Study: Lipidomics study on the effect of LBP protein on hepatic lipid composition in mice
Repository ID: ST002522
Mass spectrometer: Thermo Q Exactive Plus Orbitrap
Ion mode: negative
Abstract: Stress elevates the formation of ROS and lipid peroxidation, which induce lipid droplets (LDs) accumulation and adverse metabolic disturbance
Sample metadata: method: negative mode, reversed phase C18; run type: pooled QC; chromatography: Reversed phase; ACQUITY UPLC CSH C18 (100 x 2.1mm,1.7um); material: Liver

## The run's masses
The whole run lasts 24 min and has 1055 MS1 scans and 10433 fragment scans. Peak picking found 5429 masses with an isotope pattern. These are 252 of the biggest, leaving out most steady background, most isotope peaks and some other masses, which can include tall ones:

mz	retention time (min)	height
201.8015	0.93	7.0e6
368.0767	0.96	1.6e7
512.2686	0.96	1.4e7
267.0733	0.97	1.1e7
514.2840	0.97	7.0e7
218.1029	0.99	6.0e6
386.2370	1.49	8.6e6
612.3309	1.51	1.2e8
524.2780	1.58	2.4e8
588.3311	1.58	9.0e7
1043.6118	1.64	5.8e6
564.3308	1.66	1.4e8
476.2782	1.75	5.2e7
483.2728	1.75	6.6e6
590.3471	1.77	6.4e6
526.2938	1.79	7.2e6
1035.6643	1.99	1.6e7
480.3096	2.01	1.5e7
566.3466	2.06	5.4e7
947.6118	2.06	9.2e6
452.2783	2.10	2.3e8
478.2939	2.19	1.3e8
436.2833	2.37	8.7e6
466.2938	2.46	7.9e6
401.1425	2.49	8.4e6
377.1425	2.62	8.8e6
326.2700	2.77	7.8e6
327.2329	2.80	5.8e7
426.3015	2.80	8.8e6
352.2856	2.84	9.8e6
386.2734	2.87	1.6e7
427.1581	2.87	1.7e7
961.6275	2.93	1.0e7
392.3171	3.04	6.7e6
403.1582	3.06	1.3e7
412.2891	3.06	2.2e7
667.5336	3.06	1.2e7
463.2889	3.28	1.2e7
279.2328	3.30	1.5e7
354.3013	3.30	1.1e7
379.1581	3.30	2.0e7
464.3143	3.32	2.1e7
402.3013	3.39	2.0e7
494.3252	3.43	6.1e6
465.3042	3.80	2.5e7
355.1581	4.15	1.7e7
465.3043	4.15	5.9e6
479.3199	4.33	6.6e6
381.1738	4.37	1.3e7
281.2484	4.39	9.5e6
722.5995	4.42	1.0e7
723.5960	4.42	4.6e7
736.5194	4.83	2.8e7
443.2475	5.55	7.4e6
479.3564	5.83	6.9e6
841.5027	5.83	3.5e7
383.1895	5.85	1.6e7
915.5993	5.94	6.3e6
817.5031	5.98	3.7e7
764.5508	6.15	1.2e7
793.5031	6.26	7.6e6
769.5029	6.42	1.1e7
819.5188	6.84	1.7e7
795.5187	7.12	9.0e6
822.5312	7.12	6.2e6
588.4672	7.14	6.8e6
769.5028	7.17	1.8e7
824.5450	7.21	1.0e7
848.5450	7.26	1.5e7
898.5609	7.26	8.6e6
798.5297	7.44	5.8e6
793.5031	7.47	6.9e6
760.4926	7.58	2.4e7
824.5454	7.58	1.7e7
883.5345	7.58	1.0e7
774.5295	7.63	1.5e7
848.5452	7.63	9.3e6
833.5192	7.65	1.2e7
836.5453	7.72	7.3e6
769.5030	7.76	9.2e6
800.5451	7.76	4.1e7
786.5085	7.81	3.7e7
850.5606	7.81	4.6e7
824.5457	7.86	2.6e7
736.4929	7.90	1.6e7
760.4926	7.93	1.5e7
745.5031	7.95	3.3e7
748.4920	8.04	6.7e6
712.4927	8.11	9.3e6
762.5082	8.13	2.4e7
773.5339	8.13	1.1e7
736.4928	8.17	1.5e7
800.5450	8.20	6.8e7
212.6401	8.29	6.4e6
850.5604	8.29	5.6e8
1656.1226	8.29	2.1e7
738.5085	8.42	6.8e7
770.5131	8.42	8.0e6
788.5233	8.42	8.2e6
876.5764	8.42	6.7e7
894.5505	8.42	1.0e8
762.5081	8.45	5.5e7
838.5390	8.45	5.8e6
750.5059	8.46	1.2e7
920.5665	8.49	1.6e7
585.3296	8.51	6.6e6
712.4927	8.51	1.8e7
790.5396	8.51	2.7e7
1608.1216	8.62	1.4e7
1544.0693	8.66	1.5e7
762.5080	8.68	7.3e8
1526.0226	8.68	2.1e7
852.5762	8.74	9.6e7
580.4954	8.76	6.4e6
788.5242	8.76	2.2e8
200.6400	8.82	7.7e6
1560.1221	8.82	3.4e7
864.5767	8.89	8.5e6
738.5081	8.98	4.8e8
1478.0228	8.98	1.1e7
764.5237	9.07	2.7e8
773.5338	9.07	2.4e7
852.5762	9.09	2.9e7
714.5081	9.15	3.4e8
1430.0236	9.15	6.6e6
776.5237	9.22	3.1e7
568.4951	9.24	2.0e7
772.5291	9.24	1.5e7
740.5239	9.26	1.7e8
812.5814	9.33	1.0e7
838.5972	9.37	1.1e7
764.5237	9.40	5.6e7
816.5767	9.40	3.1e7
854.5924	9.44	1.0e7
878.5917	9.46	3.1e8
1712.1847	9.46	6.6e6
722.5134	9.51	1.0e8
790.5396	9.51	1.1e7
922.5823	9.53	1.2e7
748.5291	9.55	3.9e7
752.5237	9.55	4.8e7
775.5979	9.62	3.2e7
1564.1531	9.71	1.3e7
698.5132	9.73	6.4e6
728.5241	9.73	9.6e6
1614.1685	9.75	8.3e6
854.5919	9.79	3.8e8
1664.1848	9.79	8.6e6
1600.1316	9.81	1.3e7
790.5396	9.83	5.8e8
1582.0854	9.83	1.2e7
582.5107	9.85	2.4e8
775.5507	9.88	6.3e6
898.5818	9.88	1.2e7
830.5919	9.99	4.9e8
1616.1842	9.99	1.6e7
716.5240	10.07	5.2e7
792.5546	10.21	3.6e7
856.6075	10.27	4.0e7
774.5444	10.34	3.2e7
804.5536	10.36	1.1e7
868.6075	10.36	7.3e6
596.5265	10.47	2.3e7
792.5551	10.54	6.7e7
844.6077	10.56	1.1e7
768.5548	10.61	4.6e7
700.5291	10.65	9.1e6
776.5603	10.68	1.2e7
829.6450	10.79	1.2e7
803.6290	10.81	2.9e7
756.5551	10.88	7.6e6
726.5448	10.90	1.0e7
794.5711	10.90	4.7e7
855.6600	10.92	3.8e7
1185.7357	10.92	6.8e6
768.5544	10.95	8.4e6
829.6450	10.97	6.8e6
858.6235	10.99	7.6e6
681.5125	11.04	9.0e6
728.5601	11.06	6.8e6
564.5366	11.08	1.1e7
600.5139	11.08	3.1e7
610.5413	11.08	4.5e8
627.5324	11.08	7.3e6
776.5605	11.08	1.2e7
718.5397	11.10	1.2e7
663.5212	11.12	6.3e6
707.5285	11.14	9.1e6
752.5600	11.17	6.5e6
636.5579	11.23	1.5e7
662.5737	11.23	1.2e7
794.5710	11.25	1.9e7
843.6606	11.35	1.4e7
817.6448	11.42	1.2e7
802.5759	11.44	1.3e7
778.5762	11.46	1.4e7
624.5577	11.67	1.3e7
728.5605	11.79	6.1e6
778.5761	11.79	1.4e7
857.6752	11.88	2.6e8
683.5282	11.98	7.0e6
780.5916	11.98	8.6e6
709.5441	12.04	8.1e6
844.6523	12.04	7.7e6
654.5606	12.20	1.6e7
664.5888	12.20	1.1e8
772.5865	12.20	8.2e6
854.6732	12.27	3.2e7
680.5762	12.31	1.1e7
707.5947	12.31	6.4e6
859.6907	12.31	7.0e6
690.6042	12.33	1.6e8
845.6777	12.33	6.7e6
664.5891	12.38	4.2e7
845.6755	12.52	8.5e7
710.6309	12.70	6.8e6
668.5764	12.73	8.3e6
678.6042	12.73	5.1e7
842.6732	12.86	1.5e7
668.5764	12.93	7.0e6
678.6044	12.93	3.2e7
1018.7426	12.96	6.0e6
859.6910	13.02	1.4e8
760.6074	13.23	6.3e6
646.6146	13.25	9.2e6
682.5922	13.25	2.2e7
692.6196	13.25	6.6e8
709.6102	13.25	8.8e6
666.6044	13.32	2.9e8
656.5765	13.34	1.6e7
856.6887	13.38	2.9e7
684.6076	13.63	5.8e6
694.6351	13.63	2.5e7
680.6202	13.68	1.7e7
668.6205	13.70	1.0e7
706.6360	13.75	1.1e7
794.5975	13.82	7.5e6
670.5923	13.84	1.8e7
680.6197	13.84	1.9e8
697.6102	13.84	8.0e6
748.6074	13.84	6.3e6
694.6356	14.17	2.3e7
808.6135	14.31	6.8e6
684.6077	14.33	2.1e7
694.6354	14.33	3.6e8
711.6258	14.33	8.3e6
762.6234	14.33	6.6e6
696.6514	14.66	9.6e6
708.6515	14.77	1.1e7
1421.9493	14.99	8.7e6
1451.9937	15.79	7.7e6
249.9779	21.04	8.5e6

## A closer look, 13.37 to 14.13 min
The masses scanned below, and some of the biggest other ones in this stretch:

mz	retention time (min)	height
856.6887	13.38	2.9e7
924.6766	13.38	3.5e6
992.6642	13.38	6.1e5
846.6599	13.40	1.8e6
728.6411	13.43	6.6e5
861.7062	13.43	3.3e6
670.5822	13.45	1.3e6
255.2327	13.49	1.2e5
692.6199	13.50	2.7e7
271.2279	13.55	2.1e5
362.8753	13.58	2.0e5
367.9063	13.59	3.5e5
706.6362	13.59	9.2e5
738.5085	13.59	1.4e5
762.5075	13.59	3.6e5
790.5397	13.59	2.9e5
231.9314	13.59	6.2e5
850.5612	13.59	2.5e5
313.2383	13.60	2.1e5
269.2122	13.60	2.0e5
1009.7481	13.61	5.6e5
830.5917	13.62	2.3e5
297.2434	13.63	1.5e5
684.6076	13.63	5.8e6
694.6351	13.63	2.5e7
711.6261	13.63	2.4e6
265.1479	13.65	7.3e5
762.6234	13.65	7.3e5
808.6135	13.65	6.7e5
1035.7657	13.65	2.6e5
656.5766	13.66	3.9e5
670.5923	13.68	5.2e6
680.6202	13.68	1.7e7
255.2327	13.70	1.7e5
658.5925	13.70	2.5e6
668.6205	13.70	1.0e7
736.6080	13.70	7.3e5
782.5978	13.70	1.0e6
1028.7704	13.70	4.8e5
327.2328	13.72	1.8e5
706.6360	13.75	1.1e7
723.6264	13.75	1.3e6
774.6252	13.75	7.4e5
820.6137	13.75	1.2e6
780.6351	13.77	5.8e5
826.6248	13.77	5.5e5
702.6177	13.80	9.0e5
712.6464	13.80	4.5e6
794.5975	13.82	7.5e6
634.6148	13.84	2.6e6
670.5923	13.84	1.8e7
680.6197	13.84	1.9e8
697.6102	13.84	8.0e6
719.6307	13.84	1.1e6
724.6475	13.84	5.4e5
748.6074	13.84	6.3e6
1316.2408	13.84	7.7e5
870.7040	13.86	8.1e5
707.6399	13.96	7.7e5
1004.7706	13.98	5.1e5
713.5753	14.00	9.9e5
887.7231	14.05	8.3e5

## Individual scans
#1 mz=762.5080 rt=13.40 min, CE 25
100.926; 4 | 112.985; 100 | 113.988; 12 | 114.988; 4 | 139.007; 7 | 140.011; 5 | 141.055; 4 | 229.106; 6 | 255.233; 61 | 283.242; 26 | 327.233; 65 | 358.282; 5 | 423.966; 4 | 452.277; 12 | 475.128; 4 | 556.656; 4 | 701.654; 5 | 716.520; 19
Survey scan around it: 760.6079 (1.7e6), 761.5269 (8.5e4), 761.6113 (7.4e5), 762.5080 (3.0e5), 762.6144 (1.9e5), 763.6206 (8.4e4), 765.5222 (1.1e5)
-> The fragments point to phosphatidylethanolamine: PE 16:0_22:6, C43H74NO8P, [M-H]-.
Peaks: 140.011 C2H7NO4P-; 141.055 C7H9O3-; 255.233 C16H31O2-; 283.242 C21H31-; 327.233 C22H31O2-; 452.277 C21H43NO7P-

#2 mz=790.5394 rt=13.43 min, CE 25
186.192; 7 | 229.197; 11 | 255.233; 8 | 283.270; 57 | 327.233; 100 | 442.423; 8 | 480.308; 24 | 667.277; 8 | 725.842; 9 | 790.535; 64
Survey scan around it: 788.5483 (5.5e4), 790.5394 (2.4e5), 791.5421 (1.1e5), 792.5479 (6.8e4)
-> C45H77NO8P-; most likely C45H78NO8P as [M-H]-. No structure assigned. Estimated probability 0.97. Class: Glycerophospholipids.
Peaks: 255.233 C16H31O2-; 327.233 C22H31O2-; 480.308 C23H47NO7P-; 790.535 C45H77NO8P- (precursor)

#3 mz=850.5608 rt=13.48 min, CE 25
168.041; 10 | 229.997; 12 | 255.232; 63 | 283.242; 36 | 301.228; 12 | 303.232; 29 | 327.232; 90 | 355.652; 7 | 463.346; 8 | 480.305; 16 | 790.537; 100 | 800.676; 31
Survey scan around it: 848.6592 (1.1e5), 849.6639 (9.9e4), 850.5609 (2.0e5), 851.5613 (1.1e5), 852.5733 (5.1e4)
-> Fragments are those of a phosphatidylcholine. Mass fits PC 16:0_22:6, C46H80NO8P, as [M+HCOO]-.
Peaks: 255.232 C16H31O2-; 283.242 C21H31-; 303.232 C20H31O2-; 327.232 C22H31O2-; 790.537 C45H77NO8P- loss of C2H4O2

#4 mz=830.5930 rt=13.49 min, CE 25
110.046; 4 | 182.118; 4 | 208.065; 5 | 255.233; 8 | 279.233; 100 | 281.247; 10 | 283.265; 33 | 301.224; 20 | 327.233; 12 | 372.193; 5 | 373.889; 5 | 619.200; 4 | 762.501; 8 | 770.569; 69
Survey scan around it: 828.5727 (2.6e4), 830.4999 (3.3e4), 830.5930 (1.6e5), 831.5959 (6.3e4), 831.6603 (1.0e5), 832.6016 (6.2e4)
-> The fragments point to phosphatidylcholine: PC 18:0_18:2, C44H84NO8P, [M+HCOO]-.
Peaks: 110.046 C2H8NO4-; 255.233 C16H31O2-; 279.233 C18H31O2-; 281.247 C18H33O2-; 327.233 C22H31O2-; 372.193 C18H31NO5P-; 770.569 C43H81NO8P- loss of C2H4O2

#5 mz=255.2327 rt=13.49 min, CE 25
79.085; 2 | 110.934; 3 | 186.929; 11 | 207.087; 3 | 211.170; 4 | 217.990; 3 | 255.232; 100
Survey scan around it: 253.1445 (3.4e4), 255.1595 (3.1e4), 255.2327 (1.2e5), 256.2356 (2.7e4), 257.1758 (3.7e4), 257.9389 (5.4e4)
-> Likely inorganic or metal-containing ion. A better scan would help confirm this. Estimated probability 0.78.

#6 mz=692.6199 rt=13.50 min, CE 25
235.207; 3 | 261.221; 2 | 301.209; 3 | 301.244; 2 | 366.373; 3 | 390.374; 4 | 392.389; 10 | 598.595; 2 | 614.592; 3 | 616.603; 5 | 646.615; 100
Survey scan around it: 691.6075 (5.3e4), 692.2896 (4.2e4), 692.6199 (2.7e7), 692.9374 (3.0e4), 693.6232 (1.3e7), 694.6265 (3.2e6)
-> The ion is C43H82NO5-. Estimated probability 1.00.
Peaks: 392.389 C26H50NO-; 616.603 C41H78NO2- loss of C2H4O3; 646.615 C42H80NO3- loss of CH2O2

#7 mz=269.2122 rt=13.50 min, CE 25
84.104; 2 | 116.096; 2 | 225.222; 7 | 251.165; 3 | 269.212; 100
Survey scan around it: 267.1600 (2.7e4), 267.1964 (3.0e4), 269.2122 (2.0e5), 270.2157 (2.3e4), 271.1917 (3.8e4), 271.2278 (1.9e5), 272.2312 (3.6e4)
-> Ion formula probably C16H29O3-.

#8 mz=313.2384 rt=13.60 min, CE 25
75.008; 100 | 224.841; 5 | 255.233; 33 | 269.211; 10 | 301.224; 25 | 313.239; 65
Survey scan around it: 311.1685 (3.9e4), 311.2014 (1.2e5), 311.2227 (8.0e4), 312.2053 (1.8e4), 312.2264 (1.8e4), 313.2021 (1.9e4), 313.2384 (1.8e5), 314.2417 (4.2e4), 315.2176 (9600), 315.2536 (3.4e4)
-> Ion formula probably C18H33O4-.

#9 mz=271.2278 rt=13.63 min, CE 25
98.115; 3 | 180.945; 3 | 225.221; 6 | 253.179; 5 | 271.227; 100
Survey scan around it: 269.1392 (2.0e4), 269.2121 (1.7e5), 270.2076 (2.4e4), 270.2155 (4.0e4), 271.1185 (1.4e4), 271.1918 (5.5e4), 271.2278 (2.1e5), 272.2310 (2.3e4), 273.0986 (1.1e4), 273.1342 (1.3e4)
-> The ion is C16H31O3-. A better scan would help confirm this.

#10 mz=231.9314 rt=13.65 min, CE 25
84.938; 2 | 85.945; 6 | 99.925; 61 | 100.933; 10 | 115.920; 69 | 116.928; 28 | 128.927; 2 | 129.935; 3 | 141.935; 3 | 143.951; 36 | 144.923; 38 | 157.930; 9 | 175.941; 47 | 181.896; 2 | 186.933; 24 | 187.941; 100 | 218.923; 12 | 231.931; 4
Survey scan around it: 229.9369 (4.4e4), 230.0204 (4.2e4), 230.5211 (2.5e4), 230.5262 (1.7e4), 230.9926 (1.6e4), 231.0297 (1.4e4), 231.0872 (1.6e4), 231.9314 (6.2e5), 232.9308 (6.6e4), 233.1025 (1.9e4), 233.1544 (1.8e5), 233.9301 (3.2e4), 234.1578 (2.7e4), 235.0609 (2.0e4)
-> Likely inorganic or metal-containing ion. Estimated probability 0.80.

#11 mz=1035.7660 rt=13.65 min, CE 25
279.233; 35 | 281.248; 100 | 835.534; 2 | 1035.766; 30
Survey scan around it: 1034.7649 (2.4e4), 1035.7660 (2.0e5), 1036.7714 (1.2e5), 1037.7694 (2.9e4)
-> Ion formula probably C60H108O11P-. A better scan would help confirm this. Estimated probability 0.74.
Peaks: 279.233 C18H31O2-; 281.248 C18H33O2-; 1035.766 C60H108O11P- (precursor)

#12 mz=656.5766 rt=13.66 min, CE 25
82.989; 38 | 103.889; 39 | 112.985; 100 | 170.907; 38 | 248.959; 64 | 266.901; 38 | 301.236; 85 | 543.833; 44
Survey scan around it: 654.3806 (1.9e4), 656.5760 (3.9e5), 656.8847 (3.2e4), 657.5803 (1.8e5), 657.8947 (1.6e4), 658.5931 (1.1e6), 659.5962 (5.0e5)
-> Likely inorganic or metal-containing ion. Estimated probability 0.65.

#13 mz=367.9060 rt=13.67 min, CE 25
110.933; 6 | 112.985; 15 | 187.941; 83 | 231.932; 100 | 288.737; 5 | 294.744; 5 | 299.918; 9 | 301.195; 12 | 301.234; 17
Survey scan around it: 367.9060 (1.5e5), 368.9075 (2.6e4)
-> Likely inorganic or metal-containing ion. Estimated probability 0.80.

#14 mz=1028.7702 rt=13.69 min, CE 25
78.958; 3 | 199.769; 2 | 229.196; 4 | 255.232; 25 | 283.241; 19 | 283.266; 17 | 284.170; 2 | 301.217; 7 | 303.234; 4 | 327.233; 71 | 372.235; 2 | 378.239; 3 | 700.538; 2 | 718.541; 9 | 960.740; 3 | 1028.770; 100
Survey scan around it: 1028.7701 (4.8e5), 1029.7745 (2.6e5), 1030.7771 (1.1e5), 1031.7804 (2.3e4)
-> C61H107NO9P-; most likely C61H108NO9P as [M-H]-. No structure assigned. Estimated probability 0.84.
Peaks: 229.196 C17H25-; 255.232 C16H31O2-; 301.217 C20H29O2-; 327.233 C22H31O2-; 1028.770 C61H107NO9P- (precursor)
Chance of each structure for C61H108NO9P [M-H]-: CCC=CCC=CCC=CCC=CCC=CCC=CCCC(=O)OC(COC(=O)CCCCCCCCCCCCCCCCC)COP(=O)(O)OCCNC(=O)CCCCCCCCCCCCCCC 17%; CCC=CCC=CCC=CCC=CCC=CCC=CCCC(=O)OCC(COP(=O)(O)OCCNC(=O)CCCCCCCCCCCCCCC)OC(=O)CCCCCCCCCCCCCCCCC 14%; CCC=CCC=CCC=CCC=CCC=CCC=CCCC(=O)OC(COC(=O)CCCCCCCCCCCCCCC)COP(=O)(O)OCCNC(=O)CCCCCCCCCCCCCCCCC 5%; CCC=CCC=CCC=CCC=CCC=CCC=CCCC(=O)OCC(COP(=O)(O)OCCNC(=O)CCCCCCC)OC(=O)CCCCCCCCCCCCCCCCCCCCCCCCC 4%; other 60%

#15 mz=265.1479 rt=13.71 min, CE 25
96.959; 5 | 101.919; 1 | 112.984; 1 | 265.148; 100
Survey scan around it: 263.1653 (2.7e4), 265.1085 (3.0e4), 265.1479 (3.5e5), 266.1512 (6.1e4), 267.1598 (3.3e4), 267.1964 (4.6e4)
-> Ion formula probably C12H25O4S-. Estimated probability 0.51.
Peaks: 96.959 HO4S- loss of C12H24; 265.148 C12H25O4S- (precursor)

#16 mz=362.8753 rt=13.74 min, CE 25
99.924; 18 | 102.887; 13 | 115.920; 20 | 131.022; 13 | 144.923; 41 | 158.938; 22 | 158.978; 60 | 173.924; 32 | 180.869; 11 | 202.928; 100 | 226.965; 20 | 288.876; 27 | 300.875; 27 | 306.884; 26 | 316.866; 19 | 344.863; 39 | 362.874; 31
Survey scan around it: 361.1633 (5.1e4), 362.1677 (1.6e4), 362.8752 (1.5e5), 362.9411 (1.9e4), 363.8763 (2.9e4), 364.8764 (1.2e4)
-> Likely inorganic or metal-containing ion. Estimated probability 0.80.

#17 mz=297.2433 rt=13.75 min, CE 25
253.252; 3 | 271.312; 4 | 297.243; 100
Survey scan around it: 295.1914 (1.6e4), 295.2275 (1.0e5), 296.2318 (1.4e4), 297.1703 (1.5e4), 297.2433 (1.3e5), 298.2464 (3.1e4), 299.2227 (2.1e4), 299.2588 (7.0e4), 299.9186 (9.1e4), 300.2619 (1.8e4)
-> Ion formula probably C18H33O3-. A better scan would help confirm this.

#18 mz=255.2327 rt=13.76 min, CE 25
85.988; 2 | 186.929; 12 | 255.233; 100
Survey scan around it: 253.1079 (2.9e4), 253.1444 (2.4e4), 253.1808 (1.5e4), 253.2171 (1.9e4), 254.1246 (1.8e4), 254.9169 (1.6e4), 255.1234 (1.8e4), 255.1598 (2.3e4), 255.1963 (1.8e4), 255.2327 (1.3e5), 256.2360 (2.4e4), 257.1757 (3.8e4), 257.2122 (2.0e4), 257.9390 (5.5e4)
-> Likely inorganic or metal-containing ion. A better scan would help confirm this. Estimated probability 0.78.

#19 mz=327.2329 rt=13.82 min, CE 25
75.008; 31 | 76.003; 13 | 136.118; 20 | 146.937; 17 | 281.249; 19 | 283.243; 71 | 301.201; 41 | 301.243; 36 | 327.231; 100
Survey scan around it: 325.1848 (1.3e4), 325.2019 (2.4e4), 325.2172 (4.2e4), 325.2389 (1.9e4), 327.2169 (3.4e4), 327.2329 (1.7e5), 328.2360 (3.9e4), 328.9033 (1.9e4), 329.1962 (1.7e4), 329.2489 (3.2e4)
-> Ion formula probably C22H31O2-. A better scan would help confirm this. Much of the strong signal is not assigned to this ion.

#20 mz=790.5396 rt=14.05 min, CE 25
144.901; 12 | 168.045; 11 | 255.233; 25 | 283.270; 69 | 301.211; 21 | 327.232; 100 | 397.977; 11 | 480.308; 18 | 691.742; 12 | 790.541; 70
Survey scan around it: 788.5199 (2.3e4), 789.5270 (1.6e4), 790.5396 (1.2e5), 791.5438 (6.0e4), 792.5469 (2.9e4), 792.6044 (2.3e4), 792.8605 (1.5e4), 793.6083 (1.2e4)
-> C45H77NO8P-; most likely C45H78NO8P as [M-H]-. No structure assigned. Estimated probability 0.93. Class: Glycerophospholipids. A better scan would help confirm this.
Peaks: 168.045 C11H6NO-; 255.233 C16H31O2-; 327.232 C22H31O2-; 480.308 C23H47NO7P-; 790.541 C45H77NO8P- (precursor)

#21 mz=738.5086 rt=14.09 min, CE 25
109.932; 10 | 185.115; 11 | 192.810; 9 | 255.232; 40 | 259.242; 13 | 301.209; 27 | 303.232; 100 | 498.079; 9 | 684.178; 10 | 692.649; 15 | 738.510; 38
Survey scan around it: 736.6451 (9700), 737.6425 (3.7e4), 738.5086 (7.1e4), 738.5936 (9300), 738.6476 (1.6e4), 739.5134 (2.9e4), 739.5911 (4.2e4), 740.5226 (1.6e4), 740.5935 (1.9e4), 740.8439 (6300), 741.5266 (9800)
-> C41H73NO8P-; most likely C41H74NO8P as [M-H]-. No structure assigned. Estimated probability 0.95. Class: Glycerophospholipids.
Peaks: 255.232 C16H31O2-; 259.242 C19H31-; 303.232 C20H31O2-; 738.510 C41H73NO8P- (precursor)

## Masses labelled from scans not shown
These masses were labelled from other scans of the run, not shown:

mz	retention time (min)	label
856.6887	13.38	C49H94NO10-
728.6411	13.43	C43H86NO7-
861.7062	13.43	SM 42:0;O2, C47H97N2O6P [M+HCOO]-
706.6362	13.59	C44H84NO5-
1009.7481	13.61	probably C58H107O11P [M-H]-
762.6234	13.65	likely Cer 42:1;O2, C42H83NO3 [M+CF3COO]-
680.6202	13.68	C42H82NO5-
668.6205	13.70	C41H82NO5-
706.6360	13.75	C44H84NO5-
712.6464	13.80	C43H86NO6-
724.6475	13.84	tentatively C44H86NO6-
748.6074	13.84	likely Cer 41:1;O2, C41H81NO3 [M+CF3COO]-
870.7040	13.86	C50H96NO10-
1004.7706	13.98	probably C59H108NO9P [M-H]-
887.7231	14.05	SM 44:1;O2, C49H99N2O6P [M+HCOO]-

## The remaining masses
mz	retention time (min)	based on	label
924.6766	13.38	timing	probably [M+HCOO+HCOONa]- of the molecule that gives 856.6887 (C48H93NO8)
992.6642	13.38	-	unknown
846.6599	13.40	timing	probably [M+Cl]- of the molecule that gives 856.6887 (C48H93NO8)
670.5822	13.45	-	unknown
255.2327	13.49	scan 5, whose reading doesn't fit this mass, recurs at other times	unknown (perhaps background, or a peak's tail)
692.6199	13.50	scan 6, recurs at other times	C43H82NO5- (perhaps background, or a peak's tail)
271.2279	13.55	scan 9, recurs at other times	probably C16H31O3- (perhaps background, or a peak's tail)
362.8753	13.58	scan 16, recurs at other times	probably an inorganic or metal-containing ion (perhaps background, or a peak's tail)
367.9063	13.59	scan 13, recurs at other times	probably an inorganic or metal-containing ion (perhaps background, or a peak's tail)
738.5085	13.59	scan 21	probably C41H74NO8P [M-H]-
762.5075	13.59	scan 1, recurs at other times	PE 16:0_22:6, C43H74NO8P [M-H]- (perhaps background, or a peak's tail)
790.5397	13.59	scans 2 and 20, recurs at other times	probably C45H78NO8P [M-H]- (perhaps background, or a peak's tail)
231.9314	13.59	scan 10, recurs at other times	probably an inorganic or metal-containing ion (perhaps background, or a peak's tail)
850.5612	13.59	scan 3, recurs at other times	PC 16:0_22:6, C46H80NO8P [M+HCOO]- (perhaps background, or a peak's tail)
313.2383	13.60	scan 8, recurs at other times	tentatively C18H33O4- (perhaps background, or a peak's tail)
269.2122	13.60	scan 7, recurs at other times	tentatively C16H29O3- (perhaps background, or a peak's tail)
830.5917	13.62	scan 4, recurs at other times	PC 18:0_18:2, C44H84NO8P [M+HCOO]- (perhaps background, or a peak's tail)
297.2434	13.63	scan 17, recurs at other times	tentatively C18H33O3- (perhaps background, or a peak's tail)
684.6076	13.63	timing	probably [M+Cl]- of the molecule that gives 762.6234 (likely Cer 42:1;O2)
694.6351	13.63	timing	probably [M+HCOO]- of the molecule that gives 762.6234 (likely Cer 42:1;O2)
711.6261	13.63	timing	probably [M+NO3]- of the molecule that gives 762.6234 (likely Cer 42:1;O2)
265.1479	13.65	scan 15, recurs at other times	tentatively C12H25O4S- (perhaps background, or a peak's tail)
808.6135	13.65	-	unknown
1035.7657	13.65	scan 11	tentatively C60H108O11P-
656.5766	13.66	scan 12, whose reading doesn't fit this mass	unknown
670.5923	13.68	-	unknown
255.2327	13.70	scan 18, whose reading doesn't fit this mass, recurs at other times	unknown (perhaps background, or a peak's tail)
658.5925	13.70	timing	probably [M+Cl]- of the molecule that gives 668.6205 (C40H81NO3)
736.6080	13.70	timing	probably [M+HCOO+HCOONa]- of the molecule that gives 668.6205 (C40H81NO3)
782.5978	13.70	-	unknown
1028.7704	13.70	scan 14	probably C61H108NO9P [M-H]-
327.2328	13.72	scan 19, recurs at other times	tentatively C22H31O2- (the spectrum may be mixed) (perhaps background, or a peak's tail)
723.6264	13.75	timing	probably [M+NO3]- of the molecule that gives 706.6360 (C43H83NO3)
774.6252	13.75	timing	probably [M+HCOO+HCOONa]- of the molecule that gives 706.6360 (C43H83NO3)
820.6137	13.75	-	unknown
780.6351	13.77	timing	probably [M+HCOO+HCOONa]- of the molecule that gives 712.6464 (C42H85NO4)
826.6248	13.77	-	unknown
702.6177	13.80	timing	probably [M+Cl]- of the molecule that gives 712.6464 (C42H85NO4)
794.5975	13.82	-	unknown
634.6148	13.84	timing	probably [M-H]- of the molecule that gives 748.6074 (likely Cer 41:1;O2)
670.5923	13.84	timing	probably [M+Cl]- of the molecule that gives 748.6074 (likely Cer 41:1;O2)
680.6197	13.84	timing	probably [M+HCOO]- of the molecule that gives 748.6074 (likely Cer 41:1;O2)
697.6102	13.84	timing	probably [M+NO3]- of the molecule that gives 748.6074 (likely Cer 41:1;O2)
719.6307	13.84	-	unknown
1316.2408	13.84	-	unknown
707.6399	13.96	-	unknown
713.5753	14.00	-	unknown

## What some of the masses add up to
- At 13.38 min, 3 masses probably come from one molecule, C48H93NO8: 856.6887 [M+HCOO]-, 846.6599 [M+Cl]- and 924.6766 [M+HCOO+HCOONa]-.
- At 13.65 min, 4 masses probably come from one molecule, likely Cer 42:1;O2 (C42H83NO3): 762.6234 [M+CF3COO]-, 694.6351 [M+HCOO]-, 684.6076 [M+Cl]- and 711.6261 [M+NO3]-.
- At 13.70 min, 3 masses probably come from one molecule, C40H81NO3: 668.6205 [M+HCOO]-, 658.5925 [M+Cl]- and 736.6080 [M+HCOO+HCOONa]-.
- At 13.75 min, 3 masses probably come from one molecule, C43H83NO3: 706.6360 [M+HCOO]-, 723.6264 [M+NO3]- and 774.6252 [M+HCOO+HCOONa]-.
- At 13.80 min, 3 masses probably come from one molecule, C42H85NO4: 712.6464 [M+HCOO]-, 702.6177 [M+Cl]- and 780.6351 [M+HCOO+HCOONa]-.
- At 13.84 min, 5 masses probably come from one molecule, likely Cer 41:1;O2 (C41H81NO3): 748.6074 [M+CF3COO]-, 634.6148 [M-H]-, 680.6197 [M+HCOO]-, 670.5923 [M+Cl]- and 697.6102 [M+NO3]-.